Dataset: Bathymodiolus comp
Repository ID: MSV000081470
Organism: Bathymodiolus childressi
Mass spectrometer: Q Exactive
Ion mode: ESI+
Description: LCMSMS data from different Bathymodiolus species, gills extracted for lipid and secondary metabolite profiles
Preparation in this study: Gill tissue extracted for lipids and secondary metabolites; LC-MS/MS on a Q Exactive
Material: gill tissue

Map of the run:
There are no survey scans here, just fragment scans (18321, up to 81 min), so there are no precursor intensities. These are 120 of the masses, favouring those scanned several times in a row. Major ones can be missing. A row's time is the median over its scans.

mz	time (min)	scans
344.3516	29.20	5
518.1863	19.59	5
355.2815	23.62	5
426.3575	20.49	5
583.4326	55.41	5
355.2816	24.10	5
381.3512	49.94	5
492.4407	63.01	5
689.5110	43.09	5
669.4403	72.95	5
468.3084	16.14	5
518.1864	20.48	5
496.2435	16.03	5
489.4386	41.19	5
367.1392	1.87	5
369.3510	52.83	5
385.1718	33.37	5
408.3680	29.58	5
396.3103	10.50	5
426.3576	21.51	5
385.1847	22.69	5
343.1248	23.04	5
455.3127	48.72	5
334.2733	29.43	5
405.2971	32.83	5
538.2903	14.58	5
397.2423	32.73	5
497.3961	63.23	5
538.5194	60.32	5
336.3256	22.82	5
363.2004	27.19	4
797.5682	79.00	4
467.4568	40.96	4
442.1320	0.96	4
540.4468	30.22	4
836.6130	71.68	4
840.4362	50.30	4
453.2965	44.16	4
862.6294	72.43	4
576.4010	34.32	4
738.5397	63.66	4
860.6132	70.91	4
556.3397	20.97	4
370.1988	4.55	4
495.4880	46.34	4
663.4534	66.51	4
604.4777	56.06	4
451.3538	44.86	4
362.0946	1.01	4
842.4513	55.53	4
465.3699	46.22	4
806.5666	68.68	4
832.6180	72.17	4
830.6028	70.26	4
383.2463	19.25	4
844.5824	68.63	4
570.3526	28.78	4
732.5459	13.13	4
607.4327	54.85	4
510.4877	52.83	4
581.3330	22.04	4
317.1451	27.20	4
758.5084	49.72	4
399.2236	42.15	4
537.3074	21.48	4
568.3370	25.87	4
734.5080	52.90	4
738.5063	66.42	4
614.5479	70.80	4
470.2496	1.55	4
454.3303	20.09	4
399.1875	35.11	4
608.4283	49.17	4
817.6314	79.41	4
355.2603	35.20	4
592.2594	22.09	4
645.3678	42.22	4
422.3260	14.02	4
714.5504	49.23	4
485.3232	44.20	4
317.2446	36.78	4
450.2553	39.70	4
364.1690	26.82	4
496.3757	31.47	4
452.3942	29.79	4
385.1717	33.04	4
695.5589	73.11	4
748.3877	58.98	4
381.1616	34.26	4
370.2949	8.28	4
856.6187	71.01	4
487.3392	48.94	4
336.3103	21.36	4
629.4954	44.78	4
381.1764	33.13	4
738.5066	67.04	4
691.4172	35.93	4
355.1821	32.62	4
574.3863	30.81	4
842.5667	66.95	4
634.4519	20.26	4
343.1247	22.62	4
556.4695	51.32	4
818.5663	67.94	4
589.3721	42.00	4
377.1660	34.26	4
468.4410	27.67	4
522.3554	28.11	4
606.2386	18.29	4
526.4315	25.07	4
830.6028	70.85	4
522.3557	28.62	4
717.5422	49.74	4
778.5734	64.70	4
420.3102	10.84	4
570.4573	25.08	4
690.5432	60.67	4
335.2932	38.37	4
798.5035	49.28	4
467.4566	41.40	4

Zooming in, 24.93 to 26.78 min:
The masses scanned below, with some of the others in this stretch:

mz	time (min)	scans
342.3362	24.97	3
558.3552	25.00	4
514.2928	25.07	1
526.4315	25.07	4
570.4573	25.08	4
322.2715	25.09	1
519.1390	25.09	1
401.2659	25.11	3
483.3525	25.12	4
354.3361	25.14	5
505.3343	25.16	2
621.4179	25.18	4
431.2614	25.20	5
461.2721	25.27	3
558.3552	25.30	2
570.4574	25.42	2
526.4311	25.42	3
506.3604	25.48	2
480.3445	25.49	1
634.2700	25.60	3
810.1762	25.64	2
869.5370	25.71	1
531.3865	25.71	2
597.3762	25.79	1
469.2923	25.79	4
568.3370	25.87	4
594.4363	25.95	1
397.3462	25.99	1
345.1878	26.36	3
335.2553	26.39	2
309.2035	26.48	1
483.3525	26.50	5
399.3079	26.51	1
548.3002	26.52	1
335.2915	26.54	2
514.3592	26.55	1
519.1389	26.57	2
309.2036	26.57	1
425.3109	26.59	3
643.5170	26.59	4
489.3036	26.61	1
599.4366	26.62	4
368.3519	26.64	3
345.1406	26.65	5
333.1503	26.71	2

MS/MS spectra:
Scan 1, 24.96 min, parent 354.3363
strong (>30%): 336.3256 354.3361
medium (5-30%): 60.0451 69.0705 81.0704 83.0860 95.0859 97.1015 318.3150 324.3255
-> The ion is C22H44NO2+.

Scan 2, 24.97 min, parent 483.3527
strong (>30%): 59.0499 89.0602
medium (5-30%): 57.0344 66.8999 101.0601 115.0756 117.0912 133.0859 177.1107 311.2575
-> [M+H]+ of C24H50O9; probably PPG (8), CC(O)COC(C)COC(C)COC(C)COC(C)COC(C)COC(C)COC(C)CO or a near isomer. Class: Organooxygen compounds.
Structure candidates for C24H50O9 [M+H]+, most likely first: PPG (8), CC(O)COC(C)COC(C)COC(C)COC(C)COC(C)COC(C)COC(C)CO (0.25); CC(O)COC(C)COC(C)COC(C)COCC(C)OCC(C)OCC(C)OCC(C)O (0.12); not listed (0.63)
Peak formulas, by exact mass: m/z 57.0344 C3H5O+; m/z 59.0499 C3H7O+; m/z 89.0602 C4H9O2+; m/z 101.0601 C5H9O2+; m/z 115.0756 C6H11O2+; m/z 117.0912 C6H13O2+; m/z 133.0859 C6H13O3+

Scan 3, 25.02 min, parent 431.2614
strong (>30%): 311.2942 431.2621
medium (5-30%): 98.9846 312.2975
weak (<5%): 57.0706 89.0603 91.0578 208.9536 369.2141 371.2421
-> The ion is C20H40NaO8+. Another ion of the same compound would help confirm this.

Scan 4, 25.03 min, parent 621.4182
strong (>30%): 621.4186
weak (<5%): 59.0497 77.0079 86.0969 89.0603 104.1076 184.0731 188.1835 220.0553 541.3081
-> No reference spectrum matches. No confident formula. By mass alone: 104.1076 C5H14NO+, 89.0603 C4H9O2+, 86.0969 C5H12N+, 59.0497 C3H7O+.

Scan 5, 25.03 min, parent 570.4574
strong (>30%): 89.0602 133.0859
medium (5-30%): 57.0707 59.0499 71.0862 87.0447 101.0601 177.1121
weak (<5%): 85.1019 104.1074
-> Best ion formula, uncertain: C29H64NO9+.
Structure candidates for C29H60O9 [M+NH4]+, most likely first: CCCCCCCCCCCCCOCCOCCOCCOCCOCCOCCOCCOCCO (0.13); CCCCCCCCCCCCOCC(C)OCCOCCOCCOCCOCCOCCOCCO (0.04); not listed (0.83)
Peak formulas, by exact mass: m/z 57.0707 C4H9+; m/z 59.0499 C3H7O+; m/z 71.0862 C5H11+; m/z 85.1019 C6H13+; m/z 87.0447 C4H7O2+; m/z 89.0602 C4H9O2+; m/z 101.0601 C5H9O2+; m/z 133.0859 C6H13O3+; m/z 177.1121 C8H17O4+

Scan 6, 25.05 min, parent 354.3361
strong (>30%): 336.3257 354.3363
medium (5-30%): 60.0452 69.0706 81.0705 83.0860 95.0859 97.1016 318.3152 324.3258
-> C22H44NO2+; most likely C22H43NO2 as [M+H]+. No structure assigned.
Structure candidates for C22H43NO2 [M+H]+, most likely first: CCCCCCCCC=CCCCCCCCCCC(=O)C(N)CO (in silico) (0.12); not listed (0.88)
Peak formulas, by exact mass: m/z 60.0452 C2H6NO+; m/z 69.0706 C5H9+; m/z 81.0705 C6H9+; m/z 83.0860 C6H11+; m/z 95.0859 C7H11+; m/z 97.1016 C7H13+; m/z 318.3152 C22H40N+ (loss of 2 H2O); m/z 324.3258 C21H42NO+ (loss of CH2O); m/z 354.3363 C22H44NO2+ (precursor)

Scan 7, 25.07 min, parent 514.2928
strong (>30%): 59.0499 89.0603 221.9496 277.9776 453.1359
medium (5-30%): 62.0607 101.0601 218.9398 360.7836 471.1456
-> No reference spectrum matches. No confident formula. By mass alone: 101.0601 C5H9O2+, 89.0603 C4H9O2+, 62.0607 C2H8NO+.

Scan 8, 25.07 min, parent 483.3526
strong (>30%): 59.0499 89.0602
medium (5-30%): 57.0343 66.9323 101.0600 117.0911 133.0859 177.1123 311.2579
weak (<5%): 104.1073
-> [M+H]+ of C24H50O9; probably PPG (8), CC(O)COC(C)COC(C)COC(C)COC(C)COC(C)COC(C)COC(C)CO or a near isomer. Class: Organooxygen compounds.
Structure candidates for C24H50O9 [M+H]+, most likely first: PPG (8), CC(O)COC(C)COC(C)COC(C)COC(C)COC(C)COC(C)COC(C)CO (0.25); CC(O)COC(C)COC(C)COC(C)COCC(C)OCC(C)OCC(C)OCC(C)O (0.12); not listed (0.63)
Peak formulas, by exact mass: m/z 57.0343 C3H5O+; m/z 59.0499 C3H7O+; m/z 89.0602 C4H9O2+; m/z 101.0600 C5H9O2+; m/z 117.0911 C6H13O2+; m/z 133.0859 C6H13O3+; m/z 177.1123 C8H17O4+

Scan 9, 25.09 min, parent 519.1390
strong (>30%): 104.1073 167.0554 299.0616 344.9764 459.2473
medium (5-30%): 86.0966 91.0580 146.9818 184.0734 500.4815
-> Reads as siloxane background ion. This scan alone may not settle the call.

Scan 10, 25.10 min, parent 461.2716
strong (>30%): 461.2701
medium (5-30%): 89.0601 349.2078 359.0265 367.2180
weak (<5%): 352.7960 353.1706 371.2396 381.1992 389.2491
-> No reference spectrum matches. No confident formula. By mass alone: 89.0601 C4H9O2+.

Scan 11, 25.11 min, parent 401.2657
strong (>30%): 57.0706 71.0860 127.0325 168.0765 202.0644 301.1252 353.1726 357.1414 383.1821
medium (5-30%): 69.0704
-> The ion is C23H38NaO4+. Another ion of the same compound would help confirm this.

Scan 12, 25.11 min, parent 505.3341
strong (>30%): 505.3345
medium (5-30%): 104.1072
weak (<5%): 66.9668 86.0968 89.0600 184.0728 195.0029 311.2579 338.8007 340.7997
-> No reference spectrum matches. No confident formula. By mass alone: 104.1072 C5H14NO+, 89.0600 C4H9O2+, 86.0968 C5H12N+.

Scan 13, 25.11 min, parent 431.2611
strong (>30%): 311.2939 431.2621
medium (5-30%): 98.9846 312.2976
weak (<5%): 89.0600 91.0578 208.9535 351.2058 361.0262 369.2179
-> The ion is C20H40NaO8+. Another ion of the same compound would help confirm this.

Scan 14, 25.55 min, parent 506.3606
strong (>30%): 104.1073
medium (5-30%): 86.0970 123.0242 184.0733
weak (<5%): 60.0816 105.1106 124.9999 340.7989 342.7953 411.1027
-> Probably LPC O-18:2, C26H52NO6P, as [M+H]+.
Peak formulas, by exact mass: m/z 86.0970 C5H12N+; m/z 104.1073 C5H14NO+; m/z 124.9999 C2H6O4P+; m/z 184.0733 C5H15NO4P+

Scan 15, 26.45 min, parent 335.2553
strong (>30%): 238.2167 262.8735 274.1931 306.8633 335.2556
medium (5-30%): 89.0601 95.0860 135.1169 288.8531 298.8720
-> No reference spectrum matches. No confident formula. By mass alone: 135.1169 C10H15+, 95.0860 C7H11+, 89.0601 C4H9O2+.

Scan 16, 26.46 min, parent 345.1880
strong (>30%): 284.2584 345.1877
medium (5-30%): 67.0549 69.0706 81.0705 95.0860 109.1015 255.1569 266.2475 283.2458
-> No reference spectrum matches. No confident formula. By mass alone: 109.1015 C8H13+, 95.0860 C7H11+, 81.0705 C6H9+, 69.0706 C5H9+, 67.0549 C5H7+.

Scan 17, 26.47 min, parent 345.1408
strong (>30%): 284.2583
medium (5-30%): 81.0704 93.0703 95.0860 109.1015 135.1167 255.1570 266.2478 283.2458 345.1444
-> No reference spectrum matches. No confident formula. By mass alone: 135.1167 C10H15+, 109.1015 C8H13+, 95.0860 C7H11+, 93.0703 C7H9+, 81.0704 C6H9+.

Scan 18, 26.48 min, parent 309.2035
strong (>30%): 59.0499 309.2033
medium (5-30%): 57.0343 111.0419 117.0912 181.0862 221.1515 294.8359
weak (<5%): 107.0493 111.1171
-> Tentatively 2,2,4-Trimethyl-1,3-pentadienol diisobutyrate, CC(C)C(=O)OCC(C)(C)C(OC(=O)C(C)C)C(C)C (C16H30O4, [M+Na]+).
Structure candidates for C16H30O4 [M+Na]+, most likely first: 2,2,4-Trimethyl-1,3-pentadienol diisobutyrate, CC(C)C(=O)OCC(C)(C)C(OC(=O)C(C)C)C(C)C (0.52); not listed (0.48)
Peak formulas, by exact mass: m/z 57.0343 C3H5O+; m/z 59.0499 C3H7O+; m/z 111.0419 C4H8NaO2+; m/z 111.1171 C8H15+; m/z 117.0912 C6H13O2+; m/z 221.1515 C12H22NaO2+ (loss of C4H8O2); m/z 309.2033 C16H30NaO4+ (precursor)

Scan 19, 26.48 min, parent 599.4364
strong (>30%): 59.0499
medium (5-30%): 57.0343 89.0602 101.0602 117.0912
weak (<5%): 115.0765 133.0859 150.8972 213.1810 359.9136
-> Tentatively CC(O)COC(C)COC(C)COC(C)COC(C)COCC(C)OCC(C)OCC(C)OCC(C)OCC(C)O or a related isomer (C30H62O11, [M+H]+). Class: Organooxygen compounds.
Peak formulas, by exact mass: m/z 57.0343 C3H5O+; m/z 59.0499 C3H7O+; m/z 89.0602 C4H9O2+; m/z 101.0602 C5H9O2+; m/z 117.0912 C6H13O2+; m/z 133.0859 C6H13O3+

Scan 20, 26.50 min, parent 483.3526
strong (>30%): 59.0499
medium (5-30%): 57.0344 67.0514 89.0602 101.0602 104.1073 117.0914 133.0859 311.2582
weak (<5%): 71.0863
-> [M+H]+ of C24H50O9; probably PPG (8), CC(O)COC(C)COC(C)COC(C)COC(C)COC(C)COC(C)COC(C)CO or a near isomer. Class: Organooxygen compounds.
Structure candidates for C24H50O9 [M+H]+, most likely first: PPG (8), CC(O)COC(C)COC(C)COC(C)COC(C)COC(C)COC(C)COC(C)CO (0.25); CC(O)COC(C)COC(C)COC(C)COCC(C)OCC(C)OCC(C)OCC(C)O (0.12); not listed (0.63)
Peak formulas, by exact mass: m/z 57.0344 C3H5O+; m/z 59.0499 C3H7O+; m/z 71.0863 C5H11+; m/z 89.0602 C4H9O2+; m/z 101.0602 C5H9O2+; m/z 117.0914 C6H13O2+; m/z 133.0859 C6H13O3+

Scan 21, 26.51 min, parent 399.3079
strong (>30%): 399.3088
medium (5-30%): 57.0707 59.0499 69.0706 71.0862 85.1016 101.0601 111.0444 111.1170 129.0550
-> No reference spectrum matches. No confident formula. By mass alone: 129.0550 C6H9O3+, 111.1170 C8H15+, 111.0444 C6H7O2+, 101.0601 C5H9O2+, 85.1016 C6H13+, 71.0862 C5H11+, 69.0706 C5H9+.

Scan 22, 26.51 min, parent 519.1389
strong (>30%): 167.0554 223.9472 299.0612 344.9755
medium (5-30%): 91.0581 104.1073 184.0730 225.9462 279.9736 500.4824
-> Reads as siloxane background ion.

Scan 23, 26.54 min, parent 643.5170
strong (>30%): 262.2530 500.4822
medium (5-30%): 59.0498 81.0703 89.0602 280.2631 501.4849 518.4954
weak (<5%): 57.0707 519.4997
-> Tentatively CCCCCCCCCC=CCCC=CC(O)C(COP(=O)(O)CCN)NC(=O)CCCCCCCCCCCCCCC or a related isomer (C36H71N2O5P, [M+H]+). Class: Sphingolipids.
Structure candidates for C36H71N2O5P [M+H]+, most likely first: CCCCCCCCCC=CCCC=CC(O)C(COP(=O)(O)CCN)NC(=O)CCCCCCCCCCCCCCC (0.38); not listed (0.62)
Peak formulas, by exact mass: m/z 59.0498 C3H7O+; m/z 81.0703 C6H9+; m/z 262.2530 C18H32N+; m/z 500.4822 C34H62NO+; m/z 518.4954 C34H64NO2+

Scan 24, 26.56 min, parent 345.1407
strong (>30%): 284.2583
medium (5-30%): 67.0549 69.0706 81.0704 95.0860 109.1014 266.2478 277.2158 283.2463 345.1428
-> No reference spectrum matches. No confident formula. By mass alone: 109.1014 C8H13+, 95.0860 C7H11+, 81.0704 C6H9+, 69.0706 C5H9+, 67.0549 C5H7+.

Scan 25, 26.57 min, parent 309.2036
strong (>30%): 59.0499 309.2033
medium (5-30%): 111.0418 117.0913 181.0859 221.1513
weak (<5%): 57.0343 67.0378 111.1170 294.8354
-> Tentatively 2,2,4-Trimethyl-1,3-pentadienol diisobutyrate, CC(C)C(=O)OCC(C)(C)C(OC(=O)C(C)C)C(C)C (C16H30O4, [M+Na]+).
Structure candidates for C16H30O4 [M+Na]+, most likely first: 2,2,4-Trimethyl-1,3-pentadienol diisobutyrate, CC(C)C(=O)OCC(C)(C)C(OC(=O)C(C)C)C(C)C (0.52); not listed (0.48)
Peak formulas, by exact mass: m/z 57.0343 C3H5O+; m/z 59.0499 C3H7O+; m/z 111.0418 C4H8NaO2+; m/z 111.1170 C8H15+; m/z 117.0913 C6H13O2+; m/z 221.1513 C12H22NaO2+ (loss of C4H8O2); m/z 309.2033 C16H30NaO4+ (precursor)

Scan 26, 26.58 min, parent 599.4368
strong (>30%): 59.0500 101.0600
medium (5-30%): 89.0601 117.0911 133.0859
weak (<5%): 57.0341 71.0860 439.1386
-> Tentatively CC(O)COC(C)COC(C)COC(C)COC(C)COCC(C)OCC(C)OCC(C)OCC(C)OCC(C)O or a related isomer (C30H62O11, [M+H]+). Class: Organooxygen compounds.
Peak formulas, by exact mass: m/z 57.0341 C3H5O+; m/z 59.0500 C3H7O+; m/z 71.0860 C5H11+; m/z 89.0601 C4H9O2+; m/z 101.0600 C5H9O2+; m/z 117.0911 C6H13O2+; m/z 133.0859 C6H13O3+

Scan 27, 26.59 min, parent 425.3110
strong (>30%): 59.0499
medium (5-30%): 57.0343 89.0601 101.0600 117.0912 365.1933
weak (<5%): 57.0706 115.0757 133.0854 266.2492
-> Likely PPG (7), CC(O)COC(C)COC(C)COC(C)COC(C)COC(C)COC(C)CO (C21H44O8, [M+H]+). Class: Organooxygen compounds.
Structure candidates for C21H44O8 [M+H]+, most likely first: PPG (7), CC(O)COC(C)COC(C)COC(C)COC(C)COC(C)COC(C)CO (0.71); not listed (0.29)
Peak formulas, by exact mass: m/z 57.0343 C3H5O+; m/z 57.0706 C4H9+; m/z 59.0499 C3H7O+; m/z 89.0601 C4H9O2+ (piece *COC(C)CO); m/z 101.0600 C5H9O2+; m/z 117.0912 C6H13O2+; m/z 133.0854 C6H13O3+

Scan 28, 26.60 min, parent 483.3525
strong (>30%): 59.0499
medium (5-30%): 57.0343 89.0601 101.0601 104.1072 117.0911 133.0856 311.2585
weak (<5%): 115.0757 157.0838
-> [M+H]+ of C24H50O9; probably PPG (8), CC(O)COC(C)COC(C)COC(C)COC(C)COC(C)COC(C)COC(C)CO or a near isomer. Class: Organooxygen compounds.
Structure candidates for C24H50O9 [M+H]+, most likely first: PPG (8), CC(O)COC(C)COC(C)COC(C)COC(C)COC(C)COC(C)COC(C)CO (0.25); CC(O)COC(C)COC(C)COC(C)COCC(C)OCC(C)OCC(C)OCC(C)O (0.12); not listed (0.63)
Peak formulas, by exact mass: m/z 57.0343 C3H5O+; m/z 59.0499 C3H7O+; m/z 89.0601 C4H9O2+; m/z 101.0601 C5H9O2+; m/z 117.0911 C6H13O2+; m/z 133.0856 C6H13O3+

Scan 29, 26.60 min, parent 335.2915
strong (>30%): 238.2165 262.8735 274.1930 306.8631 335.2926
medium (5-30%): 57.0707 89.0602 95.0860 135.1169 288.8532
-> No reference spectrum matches. No confident formula. By mass alone: 135.1169 C10H15+, 95.0860 C7H11+, 89.0602 C4H9O2+.

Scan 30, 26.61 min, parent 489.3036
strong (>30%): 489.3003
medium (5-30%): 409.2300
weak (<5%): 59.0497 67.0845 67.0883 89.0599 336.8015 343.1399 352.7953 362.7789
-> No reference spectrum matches. No confident formula. By mass alone: 89.0599 C4H9O2+, 59.0497 C3H7O+.

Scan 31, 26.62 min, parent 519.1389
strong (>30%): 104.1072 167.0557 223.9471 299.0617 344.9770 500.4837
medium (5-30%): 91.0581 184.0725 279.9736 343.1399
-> Reads as siloxane background ion. This scan alone may not settle the call.

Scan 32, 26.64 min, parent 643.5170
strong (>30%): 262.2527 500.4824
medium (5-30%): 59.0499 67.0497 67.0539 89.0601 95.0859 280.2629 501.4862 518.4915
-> Tentatively CCCCCCCCCC=CCCC=CC(O)C(COP(=O)(O)CCN)NC(=O)CCCCCCCCCCCCCCC or a related isomer (C36H71N2O5P, [M+H]+). Class: Sphingolipids.
Structure candidates for C36H71N2O5P [M+H]+, most likely first: CCCCCCCCCC=CCCC=CC(O)C(COP(=O)(O)CCN)NC(=O)CCCCCCCCCCCCCCC (0.37); not listed (0.63)
Peak formulas, by exact mass: m/z 59.0499 C3H7O+; m/z 67.0539 C5H7+; m/z 95.0859 C7H11+; m/z 262.2527 C18H32N+; m/z 500.4824 C34H62NO+

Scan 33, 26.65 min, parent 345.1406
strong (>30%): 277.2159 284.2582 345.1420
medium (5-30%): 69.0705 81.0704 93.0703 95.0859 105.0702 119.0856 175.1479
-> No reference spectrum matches. No confident formula. By mass alone: 119.0856 C9H11+, 105.0702 C8H9+, 95.0859 C7H11+, 93.0703 C7H9+, 81.0704 C6H9+, 69.0705 C5H9+.

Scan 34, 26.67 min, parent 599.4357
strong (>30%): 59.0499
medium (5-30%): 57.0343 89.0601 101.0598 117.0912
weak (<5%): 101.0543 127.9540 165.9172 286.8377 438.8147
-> Tentatively CC(O)COC(C)COC(C)COC(C)COC(C)COCC(C)OCC(C)OCC(C)OCC(C)OCC(C)O or a related isomer (C30H62O11, [M+H]+). Class: Organooxygen compounds.
Peak formulas, by exact mass: m/z 57.0343 C3H5O+; m/z 59.0499 C3H7O+; m/z 89.0601 C4H9O2+; m/z 101.0598 C5H9O2+; m/z 117.0912 C6H13O2+

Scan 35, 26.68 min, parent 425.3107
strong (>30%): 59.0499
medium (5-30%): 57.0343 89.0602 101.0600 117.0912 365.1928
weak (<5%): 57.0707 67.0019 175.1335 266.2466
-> Likely PPG (7), CC(O)COC(C)COC(C)COC(C)COC(C)COC(C)COC(C)CO (C21H44O8, [M+H]+). Class: Organooxygen compounds.
Structure candidates for C21H44O8 [M+H]+, most likely first: PPG (7), CC(O)COC(C)COC(C)COC(C)COC(C)COC(C)COC(C)CO (0.71); not listed (0.29)
Peak formulas, by exact mass: m/z 57.0343 C3H5O+; m/z 59.0499 C3H7O+; m/z 89.0602 C4H9O2+ (piece *COC(C)CO); m/z 101.0600 C5H9O2+; m/z 117.0912 C6H13O2+

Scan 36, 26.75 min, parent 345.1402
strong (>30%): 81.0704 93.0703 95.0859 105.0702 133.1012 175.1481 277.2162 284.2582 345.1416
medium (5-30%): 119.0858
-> Best ion formula, uncertain: C12H25O11+. May be an in-source fragment.
Peak formulas, by exact mass: m/z 81.0704 C6H9+; m/z 93.0703 C7H9+; m/z 95.0859 C7H11+; m/z 105.0702 C8H9+; m/z 119.0858 C9H11+; m/z 133.1012 C10H13+; m/z 345.1416 C12H25O11+ (precursor)

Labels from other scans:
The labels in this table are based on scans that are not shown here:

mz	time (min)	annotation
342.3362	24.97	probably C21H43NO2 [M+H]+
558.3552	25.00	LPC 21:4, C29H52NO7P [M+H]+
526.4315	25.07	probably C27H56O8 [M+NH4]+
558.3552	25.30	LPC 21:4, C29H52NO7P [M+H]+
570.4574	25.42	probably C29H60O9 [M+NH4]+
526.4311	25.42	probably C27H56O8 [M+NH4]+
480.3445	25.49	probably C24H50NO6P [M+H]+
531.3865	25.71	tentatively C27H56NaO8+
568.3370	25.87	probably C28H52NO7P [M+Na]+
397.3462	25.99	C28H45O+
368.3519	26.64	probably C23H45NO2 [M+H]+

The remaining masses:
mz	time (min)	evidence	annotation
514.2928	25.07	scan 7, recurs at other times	unassigned (perhaps background, or a peak's tail)
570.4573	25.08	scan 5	tentatively C29H64NO9+
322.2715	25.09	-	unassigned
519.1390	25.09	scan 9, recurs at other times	probably a siloxane background ion (perhaps background, or a peak's tail)
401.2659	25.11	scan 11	probably C23H38NaO4+
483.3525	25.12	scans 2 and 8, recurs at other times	likely PPG (8) or an isomer, C24H50O9 [M+H]+, usually a lab contaminant (perhaps background, or a peak's tail)
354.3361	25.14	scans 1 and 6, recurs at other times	probably C22H43NO2 [M+H]+ (perhaps background, or a peak's tail)
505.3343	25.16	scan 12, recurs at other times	unassigned (perhaps background, or a peak's tail)
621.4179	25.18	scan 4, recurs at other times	unassigned (perhaps background, or a peak's tail)
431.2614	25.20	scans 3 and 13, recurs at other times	probably C20H40NaO8+ (perhaps background, or a peak's tail)
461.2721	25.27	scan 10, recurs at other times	unassigned (perhaps background, or a peak's tail)
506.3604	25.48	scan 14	likely LPC O-18:2, C26H52NO6P [M+H]+
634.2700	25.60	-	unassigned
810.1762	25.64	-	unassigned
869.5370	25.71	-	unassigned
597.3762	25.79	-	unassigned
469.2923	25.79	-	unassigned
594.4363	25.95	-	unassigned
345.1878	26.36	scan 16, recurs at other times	unassigned (perhaps background, or a peak's tail)
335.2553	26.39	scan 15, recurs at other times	unassigned (perhaps background, or a peak's tail)
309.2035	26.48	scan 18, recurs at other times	tentatively 2,2,4-Trimethyl-1,3-pentadienol diisobutyrate, C16H30O4 [M+Na]+, usually a lab contaminant (perhaps background, or a peak's tail)
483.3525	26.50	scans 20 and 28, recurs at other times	likely PPG (8) or an isomer, C24H50O9 [M+H]+, usually a lab contaminant (perhaps background, or a peak's tail)
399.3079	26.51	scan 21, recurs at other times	unassigned (perhaps background, or a peak's tail)
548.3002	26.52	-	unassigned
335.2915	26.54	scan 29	unassigned
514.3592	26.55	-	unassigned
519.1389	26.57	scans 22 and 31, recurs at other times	probably a siloxane background ion (perhaps background, or a peak's tail)
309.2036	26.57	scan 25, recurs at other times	tentatively 2,2,4-Trimethyl-1,3-pentadienol diisobutyrate, C16H30O4 [M+Na]+, usually a lab contaminant (perhaps background, or a peak's tail)
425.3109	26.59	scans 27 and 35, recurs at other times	likely PPG (7), C21H44O8 [M+H]+, usually a lab contaminant (perhaps background, or a peak's tail)
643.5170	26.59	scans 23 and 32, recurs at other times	tentatively CCCCCCCCCC=CCCC=CC(O)C(COP(=O)(O)CCN)NC(=O)CCCCCCCCCCCCCCC or an isomer, C36H71N2O5P [M+H]+ (perhaps background, or a peak's tail)
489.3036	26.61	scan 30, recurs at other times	unassigned (perhaps background, or a peak's tail)
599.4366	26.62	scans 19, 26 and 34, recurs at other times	tentatively CC(O)COC(C)COC(C)COC(C)COC(C)COCC(C)OCC(C)OCC(C)OCC(C)OCC(C)O or an isomer, C30H62O11 [M+H]+, usually a lab contaminant (perhaps background, or a peak's tail)
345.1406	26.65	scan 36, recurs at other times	tentatively C12H25O11+ (perhaps background, or a peak's tail)
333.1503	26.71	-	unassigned